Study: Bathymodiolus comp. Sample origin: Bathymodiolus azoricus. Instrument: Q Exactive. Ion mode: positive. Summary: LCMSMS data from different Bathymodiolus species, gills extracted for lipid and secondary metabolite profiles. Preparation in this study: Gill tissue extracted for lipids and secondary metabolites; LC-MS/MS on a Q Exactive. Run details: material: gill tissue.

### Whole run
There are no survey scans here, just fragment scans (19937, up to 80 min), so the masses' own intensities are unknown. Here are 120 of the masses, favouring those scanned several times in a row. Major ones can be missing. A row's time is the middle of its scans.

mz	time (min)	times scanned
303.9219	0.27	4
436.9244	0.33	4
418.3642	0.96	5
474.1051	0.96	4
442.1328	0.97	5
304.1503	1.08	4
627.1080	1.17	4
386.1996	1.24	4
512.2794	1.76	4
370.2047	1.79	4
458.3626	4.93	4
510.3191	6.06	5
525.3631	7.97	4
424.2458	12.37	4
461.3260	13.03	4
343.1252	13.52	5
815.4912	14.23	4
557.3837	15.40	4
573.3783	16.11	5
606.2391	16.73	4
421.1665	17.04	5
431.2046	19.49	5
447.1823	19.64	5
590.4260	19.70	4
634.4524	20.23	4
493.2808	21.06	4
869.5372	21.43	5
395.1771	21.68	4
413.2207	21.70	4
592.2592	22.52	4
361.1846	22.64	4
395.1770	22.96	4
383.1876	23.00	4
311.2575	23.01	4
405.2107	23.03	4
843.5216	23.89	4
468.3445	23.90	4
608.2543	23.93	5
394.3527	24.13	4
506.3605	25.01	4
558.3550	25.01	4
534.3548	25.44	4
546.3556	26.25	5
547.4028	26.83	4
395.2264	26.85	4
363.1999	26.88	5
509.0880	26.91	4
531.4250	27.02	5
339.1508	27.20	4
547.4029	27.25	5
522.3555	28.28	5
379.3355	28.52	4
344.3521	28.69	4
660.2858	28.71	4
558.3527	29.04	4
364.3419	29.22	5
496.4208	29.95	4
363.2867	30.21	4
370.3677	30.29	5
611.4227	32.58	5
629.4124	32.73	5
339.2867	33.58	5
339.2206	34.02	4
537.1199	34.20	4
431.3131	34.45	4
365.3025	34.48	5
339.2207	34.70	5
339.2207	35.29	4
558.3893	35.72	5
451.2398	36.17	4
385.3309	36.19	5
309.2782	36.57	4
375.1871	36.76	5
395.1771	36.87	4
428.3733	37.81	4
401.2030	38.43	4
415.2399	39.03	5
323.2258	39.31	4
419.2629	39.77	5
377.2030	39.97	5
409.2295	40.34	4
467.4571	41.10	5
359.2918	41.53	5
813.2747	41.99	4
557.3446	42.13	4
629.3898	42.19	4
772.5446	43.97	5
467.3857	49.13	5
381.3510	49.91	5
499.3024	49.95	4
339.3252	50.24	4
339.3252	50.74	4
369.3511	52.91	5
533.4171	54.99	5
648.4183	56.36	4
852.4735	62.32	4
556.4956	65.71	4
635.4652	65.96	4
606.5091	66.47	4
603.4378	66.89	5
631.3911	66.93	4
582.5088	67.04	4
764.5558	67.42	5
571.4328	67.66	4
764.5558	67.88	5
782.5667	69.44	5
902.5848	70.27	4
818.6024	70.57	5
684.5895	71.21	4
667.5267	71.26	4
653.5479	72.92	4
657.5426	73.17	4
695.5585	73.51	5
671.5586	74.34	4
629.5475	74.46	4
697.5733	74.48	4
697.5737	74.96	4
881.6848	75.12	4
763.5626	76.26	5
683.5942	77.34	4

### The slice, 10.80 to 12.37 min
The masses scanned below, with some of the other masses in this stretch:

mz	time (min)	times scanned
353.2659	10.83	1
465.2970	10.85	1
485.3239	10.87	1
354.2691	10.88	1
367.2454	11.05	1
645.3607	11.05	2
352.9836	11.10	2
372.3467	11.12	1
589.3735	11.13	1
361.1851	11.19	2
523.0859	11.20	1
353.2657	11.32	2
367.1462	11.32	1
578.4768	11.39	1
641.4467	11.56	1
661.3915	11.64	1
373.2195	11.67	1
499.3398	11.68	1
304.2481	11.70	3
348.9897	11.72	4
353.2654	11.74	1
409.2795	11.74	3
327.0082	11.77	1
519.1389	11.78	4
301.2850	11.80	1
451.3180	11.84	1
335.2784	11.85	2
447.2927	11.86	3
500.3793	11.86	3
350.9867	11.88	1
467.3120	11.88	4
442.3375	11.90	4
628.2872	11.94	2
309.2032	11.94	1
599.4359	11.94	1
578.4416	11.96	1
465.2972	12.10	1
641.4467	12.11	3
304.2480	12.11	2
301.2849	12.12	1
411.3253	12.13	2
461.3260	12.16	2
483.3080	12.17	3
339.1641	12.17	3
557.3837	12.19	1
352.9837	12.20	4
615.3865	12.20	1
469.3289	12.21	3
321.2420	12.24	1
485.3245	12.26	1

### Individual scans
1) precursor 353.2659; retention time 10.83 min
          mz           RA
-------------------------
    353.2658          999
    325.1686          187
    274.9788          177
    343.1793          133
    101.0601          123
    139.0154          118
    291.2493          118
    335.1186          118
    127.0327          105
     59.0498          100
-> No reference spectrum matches. Formula: undetermined. By mass alone: 101.0601 C5H9O2+, 59.0498 C3H7O+.

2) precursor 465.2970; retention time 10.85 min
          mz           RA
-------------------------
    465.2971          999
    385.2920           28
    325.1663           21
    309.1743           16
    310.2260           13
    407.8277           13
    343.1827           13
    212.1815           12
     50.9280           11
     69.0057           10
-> The ion is C28H42NaO4+. Another ion of the same compound would help confirm this.

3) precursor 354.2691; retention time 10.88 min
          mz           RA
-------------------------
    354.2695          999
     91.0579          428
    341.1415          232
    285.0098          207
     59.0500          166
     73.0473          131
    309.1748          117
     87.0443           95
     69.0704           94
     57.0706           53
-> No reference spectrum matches. Formula: undetermined. By mass alone: 87.0443 C4H7O2+, 69.0704 C5H9+, 57.0706 C4H9+.

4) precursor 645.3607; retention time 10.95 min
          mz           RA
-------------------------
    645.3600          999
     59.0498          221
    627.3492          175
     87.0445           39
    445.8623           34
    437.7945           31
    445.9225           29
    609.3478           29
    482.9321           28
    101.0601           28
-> Tentative composition C34H54NaO10+.

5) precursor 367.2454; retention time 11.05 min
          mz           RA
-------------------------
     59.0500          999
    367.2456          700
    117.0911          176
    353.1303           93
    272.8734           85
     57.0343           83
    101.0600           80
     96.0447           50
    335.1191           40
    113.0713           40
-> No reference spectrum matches. Formula: undetermined. By mass alone: 117.0911 C6H13O2+, 101.0600 C5H9O2+, 96.0447 C5H6NO+.

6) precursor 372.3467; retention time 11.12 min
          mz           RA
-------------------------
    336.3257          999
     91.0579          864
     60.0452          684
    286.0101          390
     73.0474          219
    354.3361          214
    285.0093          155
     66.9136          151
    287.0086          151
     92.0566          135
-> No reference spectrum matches. Formula: undetermined. Precursor loses 2 H2O to 336.3257. By mass alone: 60.0452 C2H6NO+.

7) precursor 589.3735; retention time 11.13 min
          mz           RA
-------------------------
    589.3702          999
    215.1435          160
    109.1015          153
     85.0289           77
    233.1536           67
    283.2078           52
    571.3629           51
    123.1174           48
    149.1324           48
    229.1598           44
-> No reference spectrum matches. Formula: undetermined. By mass alone: 149.1324 C11H17+, 123.1174 C9H15+, 109.1015 C8H13+, 85.0289 C4H5O2+.

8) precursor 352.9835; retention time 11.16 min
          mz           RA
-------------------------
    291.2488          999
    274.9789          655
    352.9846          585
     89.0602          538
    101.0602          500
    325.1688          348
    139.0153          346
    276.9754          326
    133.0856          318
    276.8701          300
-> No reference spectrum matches. Formula: undetermined. By mass alone: 101.0602 C5H9O2+, 89.0602 C4H9O2+. Possible markers: 89.0602 (polyethylene glycol unit).

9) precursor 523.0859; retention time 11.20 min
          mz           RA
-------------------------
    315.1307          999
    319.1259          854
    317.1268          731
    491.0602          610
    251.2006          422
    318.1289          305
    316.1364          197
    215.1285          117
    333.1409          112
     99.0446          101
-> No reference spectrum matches. Formula: undetermined. Precursor loses CH4O to 491.0602. By mass alone: 99.0446 C5H7O2+.

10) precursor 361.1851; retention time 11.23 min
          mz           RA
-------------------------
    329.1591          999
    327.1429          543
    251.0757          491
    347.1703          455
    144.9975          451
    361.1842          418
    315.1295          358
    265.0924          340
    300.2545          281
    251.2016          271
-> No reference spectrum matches. Formula: undetermined. Precursor loses CH4O to 329.1591.

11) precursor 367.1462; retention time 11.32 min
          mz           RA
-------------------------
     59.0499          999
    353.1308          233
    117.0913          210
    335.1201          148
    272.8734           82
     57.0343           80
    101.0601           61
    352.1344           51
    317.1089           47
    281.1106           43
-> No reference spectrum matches. Tentative formulas, best first: C12H23N4O9+ 0.20; C23H24ClO2+ 0.12. Precursor loses CH4O to 335.1201. By mass alone: 117.0913 C6H13O2+, 101.0601 C5H9O2+, 59.0499 C3H7O+, 57.0343 C3H5O+.

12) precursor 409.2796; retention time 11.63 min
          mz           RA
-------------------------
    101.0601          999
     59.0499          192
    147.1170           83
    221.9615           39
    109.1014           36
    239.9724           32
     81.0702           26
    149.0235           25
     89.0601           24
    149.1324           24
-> The ion is C20H41O8+. (p = 0.92).
Peaks:
- 59.0499 C3H7O+
- 101.0601 C5H9O2+
- 147.1170 C11H15+
Possible structures for C20H40O8 [M+H]+ (probability):
- CC(=O)OCC(C)OCC(C)OCC(C)OCC(C)OCC(C)OCC(C)O (in silico): 11%
- CC(=O)OC(C)COC(C)COC(C)COC(C)COC(C)COC(C)CO (in silico): 8%
- not listed: 81%

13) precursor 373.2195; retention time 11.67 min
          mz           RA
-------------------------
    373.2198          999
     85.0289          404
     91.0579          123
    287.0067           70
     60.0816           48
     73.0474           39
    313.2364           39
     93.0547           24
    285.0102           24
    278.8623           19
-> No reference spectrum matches. Formula: undetermined. By mass alone: 93.0547 C3H9O3+, 85.0289 C4H5O2+. Possible markers: 85.0289 (the acylcarnitine marker).

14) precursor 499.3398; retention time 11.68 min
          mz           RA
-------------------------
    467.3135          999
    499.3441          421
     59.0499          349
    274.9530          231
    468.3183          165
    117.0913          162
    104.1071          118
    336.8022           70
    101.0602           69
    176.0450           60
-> Likely formula C29H48O5 ([M+Na]+, ion C29H48NaO5+). (p = 0.72).
Peaks:
- 59.0499 C3H7O+
- 101.0602 C5H9O2+
- 117.0913 C6H13O2+
- 467.3135 C28H44NaO4+ (CH4O lost)
- 499.3441 C29H48NaO5+ (precursor)

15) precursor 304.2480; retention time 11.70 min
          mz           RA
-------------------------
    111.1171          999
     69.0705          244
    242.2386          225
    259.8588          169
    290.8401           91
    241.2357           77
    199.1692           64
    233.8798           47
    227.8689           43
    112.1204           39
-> [M+NH4]+ of C16H30O4; best candidate, uncertain: 2,2,4-Trimethyl-1,3-pentadienol diisobutyrate, CC(C)C(=O)OCC(C)(C)C(OC(=O)C(C)C)C(C)C. (p = 0.69).
Peaks:
- 69.0705 C5H9+
- 111.1171 C8H15+
- 199.1692 C12H23O2+
Possible structures for C16H30O4 [M+NH4]+ (probability):
- 2,2,4-Trimethyl-1,3-pentadienol diisobutyrate, CC(C)C(=O)OCC(C)(C)C(OC(=O)C(C)C)C(C)C: 69%
- (3-butanoyloxy-2,2,4-trimethylpentyl) butanoate, CCCC(=O)OCC(C)(C)C(OC(=O)CCC)C(C)C: 5%
- not listed: 26%

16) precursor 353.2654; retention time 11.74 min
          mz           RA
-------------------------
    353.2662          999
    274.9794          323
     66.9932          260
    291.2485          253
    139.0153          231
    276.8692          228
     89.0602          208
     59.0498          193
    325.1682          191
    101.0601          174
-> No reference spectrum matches. Formula: undetermined. By mass alone: 101.0601 C5H9O2+, 89.0602 C4H9O2+, 59.0498 C3H7O+. Possible markers: 89.0602 (polyethylene glycol unit).

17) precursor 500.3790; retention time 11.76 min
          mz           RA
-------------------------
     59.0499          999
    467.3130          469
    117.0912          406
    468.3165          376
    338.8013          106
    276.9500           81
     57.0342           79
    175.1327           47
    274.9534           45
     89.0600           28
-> [M+NH4]+ of C24H50O9; best candidate, uncertain: PPG (8), CC(O)COC(C)COC(C)COC(C)COC(C)COC(C)COC(C)COC(C)CO. (p = 0.57). Likely class: Organooxygen compounds.
Peaks:
- 57.0342 C3H5O+
- 59.0499 C3H7O+
- 117.0912 C6H13O2+
- 175.1327 C9H19O3+
Possible structures for C24H50O9 [M+NH4]+ (probability):
- PPG (8), CC(O)COC(C)COC(C)COC(C)COC(C)COC(C)COC(C)COC(C)CO: 57%
- not listed: 43%

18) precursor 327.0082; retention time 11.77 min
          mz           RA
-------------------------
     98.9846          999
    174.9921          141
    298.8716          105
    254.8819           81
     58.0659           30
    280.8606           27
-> Tentative composition C9H19Cl3O4P+.

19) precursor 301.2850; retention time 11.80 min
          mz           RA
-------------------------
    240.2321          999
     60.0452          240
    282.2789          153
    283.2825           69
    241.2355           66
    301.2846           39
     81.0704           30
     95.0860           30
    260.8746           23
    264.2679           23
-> Likely lauramidopropyl dimethylamine oxide, CCCCCCCCCCCC(=O)NCCC[N+](C)(C)[O-] or a close isomer (C17H36N2O2, [M+H]+). (p = 0.72).
Peaks:
- 60.0452 C2H6NO+
- 240.2321 C15H30NO+ (C2H7NO lost)
- 301.2846 C17H37N2O2+ (precursor)

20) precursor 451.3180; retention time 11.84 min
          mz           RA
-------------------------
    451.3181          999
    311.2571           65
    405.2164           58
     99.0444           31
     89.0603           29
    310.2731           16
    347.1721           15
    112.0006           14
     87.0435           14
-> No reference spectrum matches. Formula: undetermined. By mass alone: 99.0444 C5H7O2+, 89.0603 C4H9O2+. Possible markers: 89.0603 (polyethylene glycol unit).

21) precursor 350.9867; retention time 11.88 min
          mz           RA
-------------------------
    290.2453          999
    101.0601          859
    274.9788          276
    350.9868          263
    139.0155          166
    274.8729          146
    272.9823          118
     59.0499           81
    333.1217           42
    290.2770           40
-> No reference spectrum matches. Formula: undetermined. By mass alone: 101.0601 C5H9O2+, 59.0499 C3H7O+.

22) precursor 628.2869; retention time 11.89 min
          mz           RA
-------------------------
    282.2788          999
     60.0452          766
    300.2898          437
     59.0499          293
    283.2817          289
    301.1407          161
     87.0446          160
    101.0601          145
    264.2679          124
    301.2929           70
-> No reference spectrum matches. Formula: undetermined. By mass alone: 101.0601 C5H9O2+, 87.0446 C4H7O2+, 60.0452 C2H6NO+, 59.0499 C3H7O+.

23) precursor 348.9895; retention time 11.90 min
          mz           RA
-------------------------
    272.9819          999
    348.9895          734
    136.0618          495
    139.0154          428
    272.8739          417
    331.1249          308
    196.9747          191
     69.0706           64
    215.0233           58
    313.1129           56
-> Likely Tris(1-chloro-2-propyl)phosphate, CC(CCl)OP(=O)(OC(C)CCl)OC(C)CCl or a close isomer (C9H18Cl3O4P, [M+Na]+).

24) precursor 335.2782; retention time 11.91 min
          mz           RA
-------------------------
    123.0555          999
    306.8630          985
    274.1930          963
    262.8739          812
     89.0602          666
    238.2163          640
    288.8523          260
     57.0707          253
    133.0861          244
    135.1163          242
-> Tentative composition C18H39O5+. Much of the strong signal is not assigned to this ion.

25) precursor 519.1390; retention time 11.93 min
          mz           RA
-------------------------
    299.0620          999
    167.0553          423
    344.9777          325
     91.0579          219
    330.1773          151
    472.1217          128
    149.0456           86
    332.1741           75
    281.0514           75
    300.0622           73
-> Reads as siloxane background ion. (p = 0.95)

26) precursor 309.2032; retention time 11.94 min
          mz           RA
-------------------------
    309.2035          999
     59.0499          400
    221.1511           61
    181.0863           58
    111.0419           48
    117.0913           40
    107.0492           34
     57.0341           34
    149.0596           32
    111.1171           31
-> [M+Na]+ of C16H30O4; best candidate, uncertain: 2,2,4-Trimethyl-1,3-pentadienol diisobutyrate, CC(C)C(=O)OCC(C)(C)C(OC(=O)C(C)C)C(C)C. (p = 0.52).
Peaks:
- 57.0341 C3H5O+
- 59.0499 C3H7O+
- 107.0492 C7H7O+
- 111.0419 C4H8NaO2+
- 111.1171 C8H15+
- 117.0913 C6H13O2+
- 221.1511 C12H22NaO2+ (C4H8O2 lost)
- 309.2035 C16H30NaO4+ (precursor)
Possible structures for C16H30O4 [M+Na]+ (probability):
- 2,2,4-Trimethyl-1,3-pentadienol diisobutyrate, CC(C)C(=O)OCC(C)(C)C(OC(=O)C(C)C)C(C)C: 52%
- not listed: 48%

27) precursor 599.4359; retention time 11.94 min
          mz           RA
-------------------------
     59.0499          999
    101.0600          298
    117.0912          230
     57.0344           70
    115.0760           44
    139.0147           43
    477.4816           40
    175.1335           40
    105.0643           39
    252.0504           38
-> Tentatively CC(O)COC(C)COC(C)COC(C)COC(C)COCC(C)OCC(C)OCC(C)OCC(C)OCC(C)O or a related isomer (C30H62O11, [M+H]+). (p = 0.52). Likely class: Organooxygen compounds.
Peaks:
- 57.0344 C3H5O+
- 59.0499 C3H7O+
- 101.0600 C5H9O2+
- 115.0760 C6H11O2+
- 117.0912 C6H13O2+

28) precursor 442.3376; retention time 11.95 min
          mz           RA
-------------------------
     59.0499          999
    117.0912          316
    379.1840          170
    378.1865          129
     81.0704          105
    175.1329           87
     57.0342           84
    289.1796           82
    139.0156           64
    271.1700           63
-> Likely PPG (7), CC(O)COC(C)COC(C)COC(C)COC(C)COC(C)COC(C)CO or a close isomer (C21H44O8, [M+NH4]+). (p = 0.88).
Peaks:
- 57.0342 C3H5O+
- 59.0499 C3H7O+
- 81.0704 C6H9+
- 117.0912 C6H13O2+
- 175.1329 C9H19O3+
Possible structures for C21H44O8 [M+NH4]+ (probability):
- PPG (7), CC(O)COC(C)COC(C)COC(C)COC(C)COC(C)COC(C)CO: 32%
- CC(O)COCC(C)OCC(C)OCC(C)OCC(C)OCC(C)OCC(C)O: 6%
- not listed: 62%

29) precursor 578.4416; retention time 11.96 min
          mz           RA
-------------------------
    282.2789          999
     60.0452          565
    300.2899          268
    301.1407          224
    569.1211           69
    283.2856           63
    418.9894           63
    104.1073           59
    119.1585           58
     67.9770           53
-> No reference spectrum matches. Formula: undetermined. By mass alone: 104.1073 C5H14NO+.

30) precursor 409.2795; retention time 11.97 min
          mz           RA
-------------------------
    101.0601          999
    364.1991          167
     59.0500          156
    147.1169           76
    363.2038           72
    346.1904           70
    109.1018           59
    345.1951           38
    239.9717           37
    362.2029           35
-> Tentative composition C20H41O8+. (p = 0.51).
Peaks:
- 59.0500 C3H7O+
- 101.0601 C5H9O2+
- 109.1018 C8H13+
- 147.1169 C11H15+

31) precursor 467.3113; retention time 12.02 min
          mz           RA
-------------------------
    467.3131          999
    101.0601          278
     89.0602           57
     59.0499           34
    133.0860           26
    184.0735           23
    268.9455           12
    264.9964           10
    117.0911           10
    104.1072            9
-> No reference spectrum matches. Formula: undetermined. By mass alone: 133.0860 C6H13O3+, 101.0601 C5H9O2+, 89.0602 C4H9O2+, 59.0499 C3H7O+. Possible markers: 89.0602 (polyethylene glycol unit).

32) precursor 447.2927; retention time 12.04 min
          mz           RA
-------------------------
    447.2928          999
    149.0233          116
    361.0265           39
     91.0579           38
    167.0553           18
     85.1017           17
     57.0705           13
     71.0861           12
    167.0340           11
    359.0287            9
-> The ion is C21H44NaO8+. Another ion of the same compound would help confirm this.

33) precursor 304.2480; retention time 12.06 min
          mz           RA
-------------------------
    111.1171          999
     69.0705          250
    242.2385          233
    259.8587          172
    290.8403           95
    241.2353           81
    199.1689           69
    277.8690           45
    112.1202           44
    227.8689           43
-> [M+NH4]+ of C16H30O4; best candidate, uncertain: 2,2,4-Trimethyl-1,3-pentadienol diisobutyrate, CC(C)C(=O)OCC(C)(C)C(OC(=O)C(C)C)C(C)C. (p = 0.69).
Peaks:
- 69.0705 C5H9+
- 111.1171 C8H15+
- 199.1689 C12H23O2+
Possible structures for C16H30O4 [M+NH4]+ (probability):
- 2,2,4-Trimethyl-1,3-pentadienol diisobutyrate, CC(C)C(=O)OCC(C)(C)C(OC(=O)C(C)C)C(C)C: 69%
- (3-butanoyloxy-2,2,4-trimethylpentyl) butanoate, CCCC(=O)OCC(C)(C)C(OC(=O)CCC)C(C)C: 5%
- not listed: 26%

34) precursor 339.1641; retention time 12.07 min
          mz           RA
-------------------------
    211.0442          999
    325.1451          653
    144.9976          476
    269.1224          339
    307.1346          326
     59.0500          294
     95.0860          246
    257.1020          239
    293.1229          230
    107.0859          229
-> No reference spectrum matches. Formula: undetermined. Precursor loses C2H6O to 293.1229. By mass alone: 107.0859 C8H11+, 95.0860 C7H11+.

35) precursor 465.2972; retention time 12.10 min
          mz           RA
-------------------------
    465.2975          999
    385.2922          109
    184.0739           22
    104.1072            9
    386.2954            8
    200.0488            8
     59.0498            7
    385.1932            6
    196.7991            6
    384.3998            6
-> The ion is C28H42NaO4+. Another ion of the same compound would help confirm this.

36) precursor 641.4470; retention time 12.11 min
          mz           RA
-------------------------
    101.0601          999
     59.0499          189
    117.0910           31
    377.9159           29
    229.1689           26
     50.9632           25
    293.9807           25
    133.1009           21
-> Tentative composition C32H65O12+. (p = 0.67).
Peaks:
- 59.0499 C3H7O+
- 101.0601 C5H9O2+
Possible structures (probability):
- 2-[2-[2-(2-ethoxypropoxy)propoxy]propoxy]propyl acetate, CCOC(C)COC(C)COC(C)COC(C)COC(C)=O as [2M+H]+: 11%
- CC(=O)OC(C)COC(C)COC(C)COC(C)COC(C)COC(C)COC(C)COC(C)COC(C)COC(C)CO as [M+H]+ (in silico): 8%
- not listed: 81%

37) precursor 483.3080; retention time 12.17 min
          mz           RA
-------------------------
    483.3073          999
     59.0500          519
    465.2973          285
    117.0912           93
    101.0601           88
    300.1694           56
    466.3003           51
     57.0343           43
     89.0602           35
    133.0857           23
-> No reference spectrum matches. Formula: undetermined. By mass alone: 117.0912 C6H13O2+, 101.0601 C5H9O2+, 89.0602 C4H9O2+.

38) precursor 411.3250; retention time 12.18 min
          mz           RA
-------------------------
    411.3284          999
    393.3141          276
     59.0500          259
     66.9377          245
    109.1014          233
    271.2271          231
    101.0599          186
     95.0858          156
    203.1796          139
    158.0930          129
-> Tentative composition C28H43O2+. (p = 0.86).
Peaks:
- 59.0500 C3H7O+
- 95.0858 C7H11+
- 101.0599 C5H9O2+
- 109.1014 C8H13+
- 203.1796 C15H23+
- 411.3284 C28H43O2+ (precursor)

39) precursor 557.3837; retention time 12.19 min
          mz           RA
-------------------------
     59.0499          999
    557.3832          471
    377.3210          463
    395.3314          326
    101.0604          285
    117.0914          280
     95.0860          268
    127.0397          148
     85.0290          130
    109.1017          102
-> Tentative composition C34H53O6+. (p = 0.65).
Peaks:
- 59.0499 C3H7O+
- 85.0290 C4H5O2+
- 95.0860 C7H11+
- 101.0604 C5H9O2+
- 109.1017 C8H13+
- 117.0914 C6H13O2+
- 127.0397 C6H7O3+
- 377.3210 C28H41+
- 395.3314 C28H43O+
- 557.3832 C34H53O6+ (precursor)

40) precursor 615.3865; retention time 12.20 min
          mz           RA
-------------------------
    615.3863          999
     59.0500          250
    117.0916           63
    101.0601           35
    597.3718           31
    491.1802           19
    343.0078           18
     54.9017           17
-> Tentative composition C34H56NaO8+. (p = 0.66).
Peaks:
- 59.0500 C3H7O+
- 101.0601 C5H9O2+
- 117.0916 C6H13O2+
- 615.3863 C34H56NaO8+ (precursor)

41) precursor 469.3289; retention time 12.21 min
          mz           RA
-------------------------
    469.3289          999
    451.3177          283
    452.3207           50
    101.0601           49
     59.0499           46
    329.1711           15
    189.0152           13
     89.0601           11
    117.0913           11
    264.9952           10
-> Likely formula C28H46O4 ([M+Na]+, ion C28H46NaO4+).

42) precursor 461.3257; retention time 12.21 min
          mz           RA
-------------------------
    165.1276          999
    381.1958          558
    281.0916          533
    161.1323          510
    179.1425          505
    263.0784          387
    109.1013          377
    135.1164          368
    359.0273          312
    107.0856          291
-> Tentative composition C28H45O5+. (p = 0.63).
Peaks:
- 107.0856 C8H11+
- 109.1013 C8H13+
- 135.1164 C10H15+
- 161.1323 C12H17+
- 165.1276 C11H17O+

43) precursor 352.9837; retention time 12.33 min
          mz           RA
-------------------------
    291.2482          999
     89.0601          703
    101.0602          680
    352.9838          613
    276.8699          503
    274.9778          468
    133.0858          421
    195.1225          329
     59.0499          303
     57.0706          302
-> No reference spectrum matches. Formula: undetermined. By mass alone: 101.0602 C5H9O2+, 89.0601 C4H9O2+, 59.0499 C3H7O+, 57.0706 C4H9+. Possible markers: 89.0601 (polyethylene glycol unit).

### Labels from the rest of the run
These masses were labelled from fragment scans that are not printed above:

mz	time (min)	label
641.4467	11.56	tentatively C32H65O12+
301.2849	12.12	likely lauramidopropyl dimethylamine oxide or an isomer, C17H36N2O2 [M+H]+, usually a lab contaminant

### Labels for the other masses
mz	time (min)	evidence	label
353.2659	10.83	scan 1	unassigned
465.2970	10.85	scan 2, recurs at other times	probably C28H42NaO4+ (perhaps background, or a peak's tail)
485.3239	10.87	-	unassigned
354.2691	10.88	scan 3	unassigned
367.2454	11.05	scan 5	unassigned
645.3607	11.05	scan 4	tentatively C34H54NaO10+
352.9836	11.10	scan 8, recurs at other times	unassigned (perhaps background, or a peak's tail)
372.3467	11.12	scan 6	unassigned
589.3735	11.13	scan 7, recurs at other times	unassigned (perhaps background, or a peak's tail)
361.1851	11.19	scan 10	unassigned
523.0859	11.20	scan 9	unassigned
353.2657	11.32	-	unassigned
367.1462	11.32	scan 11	unassigned
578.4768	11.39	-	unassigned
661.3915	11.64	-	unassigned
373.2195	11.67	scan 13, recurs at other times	unassigned (perhaps background, or a peak's tail)
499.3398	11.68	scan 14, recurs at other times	probably C29H48O5 [M+Na]+ (perhaps background, or a peak's tail)
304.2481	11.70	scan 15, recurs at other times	tentatively 2,2,4-Trimethyl-1,3-pentadienol diisobutyrate, C16H30O4 [M+NH4]+, usually a lab contaminant (perhaps background, or a peak's tail)
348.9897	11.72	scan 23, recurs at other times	likely Tris(1-chloro-2-propyl)phosphate or an isomer, C9H18Cl3O4P [M+Na]+, usually a lab contaminant (perhaps background, or a peak's tail)
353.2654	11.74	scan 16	unassigned
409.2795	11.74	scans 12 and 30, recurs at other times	C20H41O8+ (perhaps background, or a peak's tail)
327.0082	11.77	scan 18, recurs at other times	tentatively C9H19Cl3O4P+ (perhaps background, or a peak's tail)
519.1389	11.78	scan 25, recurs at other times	probably a siloxane background ion (perhaps background, or a peak's tail)
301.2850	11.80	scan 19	likely lauramidopropyl dimethylamine oxide or an isomer, C17H36N2O2 [M+H]+, usually a lab contaminant
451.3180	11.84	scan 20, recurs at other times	unassigned (perhaps background, or a peak's tail)
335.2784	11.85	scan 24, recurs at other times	tentatively C18H39O5+ (the spectrum may be mixed) (perhaps background, or a peak's tail)
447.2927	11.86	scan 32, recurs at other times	probably C21H44NaO8+ (perhaps background, or a peak's tail)
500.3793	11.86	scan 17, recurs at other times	tentatively PPG (8), C24H50O9 [M+NH4]+, usually a lab contaminant (perhaps background, or a peak's tail)
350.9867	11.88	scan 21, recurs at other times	unassigned (perhaps background, or a peak's tail)
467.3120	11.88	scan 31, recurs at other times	unassigned (perhaps background, or a peak's tail)
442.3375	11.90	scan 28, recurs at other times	likely PPG (7) or an isomer, C21H44O8 [M+NH4]+, usually a lab contaminant (perhaps background, or a peak's tail)
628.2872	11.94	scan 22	unassigned
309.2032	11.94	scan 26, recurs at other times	tentatively 2,2,4-Trimethyl-1,3-pentadienol diisobutyrate, C16H30O4 [M+Na]+, usually a lab contaminant (perhaps background, or a peak's tail)
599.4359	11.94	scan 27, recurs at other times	tentatively CC(O)COC(C)COC(C)COC(C)COC(C)COCC(C)OCC(C)OCC(C)OCC(C)OCC(C)O or an isomer, C30H62O11 [M+H]+, usually a lab contaminant (perhaps background, or a peak's tail)
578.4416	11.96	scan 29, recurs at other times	unassigned (perhaps background, or a peak's tail)
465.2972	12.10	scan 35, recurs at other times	probably C28H42NaO4+ (perhaps background, or a peak's tail)
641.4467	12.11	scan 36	tentatively C32H65O12+
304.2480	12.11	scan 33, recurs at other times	tentatively 2,2,4-Trimethyl-1,3-pentadienol diisobutyrate, C16H30O4 [M+NH4]+, usually a lab contaminant (perhaps background, or a peak's tail)
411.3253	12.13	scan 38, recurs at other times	tentatively C28H43O2+ (perhaps background, or a peak's tail)
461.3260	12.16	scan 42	tentatively C28H45O5+
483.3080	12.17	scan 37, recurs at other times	unassigned (perhaps background, or a peak's tail)
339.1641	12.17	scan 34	unassigned
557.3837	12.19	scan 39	tentatively C34H53O6+
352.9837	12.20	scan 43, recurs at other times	unassigned (perhaps background, or a peak's tail)
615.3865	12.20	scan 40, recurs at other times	tentatively C34H56NaO8+ (perhaps background, or a peak's tail)
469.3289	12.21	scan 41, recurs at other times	probably C28H46O4 [M+Na]+ (perhaps background, or a peak's tail)
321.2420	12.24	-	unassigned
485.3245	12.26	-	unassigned